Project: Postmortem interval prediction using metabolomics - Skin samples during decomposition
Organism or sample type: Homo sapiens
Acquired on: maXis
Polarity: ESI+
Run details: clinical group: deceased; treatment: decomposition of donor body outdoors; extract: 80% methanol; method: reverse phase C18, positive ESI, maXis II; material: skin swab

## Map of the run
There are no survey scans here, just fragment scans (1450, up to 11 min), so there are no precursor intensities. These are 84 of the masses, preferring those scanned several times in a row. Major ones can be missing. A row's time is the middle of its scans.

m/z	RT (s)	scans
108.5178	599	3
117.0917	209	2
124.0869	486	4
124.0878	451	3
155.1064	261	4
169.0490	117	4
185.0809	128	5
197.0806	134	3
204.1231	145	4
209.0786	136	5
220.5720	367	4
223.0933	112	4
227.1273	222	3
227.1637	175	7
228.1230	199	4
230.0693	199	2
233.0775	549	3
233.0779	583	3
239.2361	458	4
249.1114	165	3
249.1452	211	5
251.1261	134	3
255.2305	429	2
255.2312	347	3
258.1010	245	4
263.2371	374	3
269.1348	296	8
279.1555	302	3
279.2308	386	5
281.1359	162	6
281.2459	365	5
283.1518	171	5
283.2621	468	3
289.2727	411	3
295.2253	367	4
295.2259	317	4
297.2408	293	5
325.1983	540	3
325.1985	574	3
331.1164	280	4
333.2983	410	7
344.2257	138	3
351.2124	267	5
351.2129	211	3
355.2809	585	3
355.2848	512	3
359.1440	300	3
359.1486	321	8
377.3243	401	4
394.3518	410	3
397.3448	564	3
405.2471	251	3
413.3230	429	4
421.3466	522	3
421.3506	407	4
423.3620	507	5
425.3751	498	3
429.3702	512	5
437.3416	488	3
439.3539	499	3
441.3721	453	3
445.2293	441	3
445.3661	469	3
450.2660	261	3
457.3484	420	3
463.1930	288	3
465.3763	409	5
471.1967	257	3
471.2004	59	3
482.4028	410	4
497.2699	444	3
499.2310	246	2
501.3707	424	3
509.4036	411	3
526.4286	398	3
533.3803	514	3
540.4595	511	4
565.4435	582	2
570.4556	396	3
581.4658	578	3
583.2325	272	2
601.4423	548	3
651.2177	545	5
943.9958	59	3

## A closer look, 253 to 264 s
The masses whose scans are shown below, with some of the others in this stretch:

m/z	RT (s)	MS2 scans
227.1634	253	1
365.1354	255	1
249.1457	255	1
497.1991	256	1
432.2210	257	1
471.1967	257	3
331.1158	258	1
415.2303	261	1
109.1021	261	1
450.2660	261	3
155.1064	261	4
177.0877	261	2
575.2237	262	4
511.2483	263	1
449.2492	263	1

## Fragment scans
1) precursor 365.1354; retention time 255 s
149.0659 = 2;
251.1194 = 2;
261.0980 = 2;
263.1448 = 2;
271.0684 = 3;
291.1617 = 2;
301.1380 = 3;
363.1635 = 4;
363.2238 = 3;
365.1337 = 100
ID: Ion formula C20H22NaO5+; adduct and structure open. Another ion of the same compound would help confirm this.

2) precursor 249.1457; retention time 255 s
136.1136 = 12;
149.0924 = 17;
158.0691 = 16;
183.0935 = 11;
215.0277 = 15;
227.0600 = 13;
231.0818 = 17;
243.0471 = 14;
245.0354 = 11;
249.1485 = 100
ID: Best ion formula, uncertain: C15H21O3+. This scan alone may not settle the call. Some main peaks are unassigned, so the spectrum may be mixed.

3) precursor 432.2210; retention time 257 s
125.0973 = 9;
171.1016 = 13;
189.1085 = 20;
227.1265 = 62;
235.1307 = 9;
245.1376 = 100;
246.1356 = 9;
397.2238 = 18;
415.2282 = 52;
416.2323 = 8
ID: Best ion formula, uncertain: C20H34NO9+. Another ion of the same compound would help confirm this. Estimated probability 0.65.
Annotated peaks:
m/z 246.1356 C11H20NO5+
m/z 245.1376 C12H21O5+
m/z 235.1307 C14H19O3+
m/z 227.1265 C12H19O4+
m/z 171.1016 C9H15O3+
m/z 125.0973 C8H13O+

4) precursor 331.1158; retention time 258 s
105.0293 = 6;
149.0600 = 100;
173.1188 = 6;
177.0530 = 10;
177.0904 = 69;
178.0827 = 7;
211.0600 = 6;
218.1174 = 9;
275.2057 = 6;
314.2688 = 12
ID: Best ion formula, uncertain: C18H19O6+. This scan alone may not settle the call. Estimated probability 0.78.
Annotated peaks:
m/z 211.0600 C10H11O5+
m/z 177.0904 C11H13O2+
m/z 177.0530 C10H9O3+
m/z 149.0600 C9H9O2+

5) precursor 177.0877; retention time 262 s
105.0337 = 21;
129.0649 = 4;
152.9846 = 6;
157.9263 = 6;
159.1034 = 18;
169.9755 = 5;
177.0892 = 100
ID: Ion formula C9H14NaO2+; adduct and structure open. Another ion of the same compound would help confirm this.

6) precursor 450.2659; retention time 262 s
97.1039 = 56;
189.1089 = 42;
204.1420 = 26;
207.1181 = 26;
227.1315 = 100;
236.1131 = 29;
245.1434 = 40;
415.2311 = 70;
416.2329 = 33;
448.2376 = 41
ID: Ion formula C21H40NO9+; adduct and structure open. Estimated probability 0.98. Class: Glycerolipids. This scan alone may not settle the call.
Annotated peaks:
m/z 415.2311 C21H35O8+
m/z 236.1131 C9H18NO6+
m/z 207.1181 C16H15+

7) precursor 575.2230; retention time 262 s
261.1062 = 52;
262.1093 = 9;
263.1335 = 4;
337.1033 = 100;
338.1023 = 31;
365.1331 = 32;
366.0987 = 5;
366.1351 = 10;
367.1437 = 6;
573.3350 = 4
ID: Best ion formula, uncertain: C31H36NaO9+. Estimated probability 0.60.
Annotated peaks:
m/z 365.1331 C20H22NaO5+
m/z 337.1033 C18H18NaO5+

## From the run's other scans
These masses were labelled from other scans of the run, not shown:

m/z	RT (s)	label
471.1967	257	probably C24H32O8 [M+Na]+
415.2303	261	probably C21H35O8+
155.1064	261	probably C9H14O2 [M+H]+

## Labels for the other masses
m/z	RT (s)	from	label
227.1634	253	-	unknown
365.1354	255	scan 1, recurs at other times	probably C20H22NaO5+ (perhaps background, or a peak's tail)
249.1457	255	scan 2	tentatively C15H21O3+ (the spectrum may be mixed)
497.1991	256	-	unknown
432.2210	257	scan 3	tentatively C20H34NO9+
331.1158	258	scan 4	tentatively C18H19O6+
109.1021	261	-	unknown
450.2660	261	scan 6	probably C21H40NO9+
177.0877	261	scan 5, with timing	probably [M+Na]+ of the molecule that gives 155.1064 (C9H14O2)
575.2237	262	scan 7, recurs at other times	tentatively C31H36NaO9+ (perhaps background, or a peak's tail)
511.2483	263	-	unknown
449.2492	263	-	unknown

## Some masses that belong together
- At 261 s, 2 masses probably come from one molecule, C9H14O2: 155.1064 [M+H]+ and 177.0877 [M+Na]+.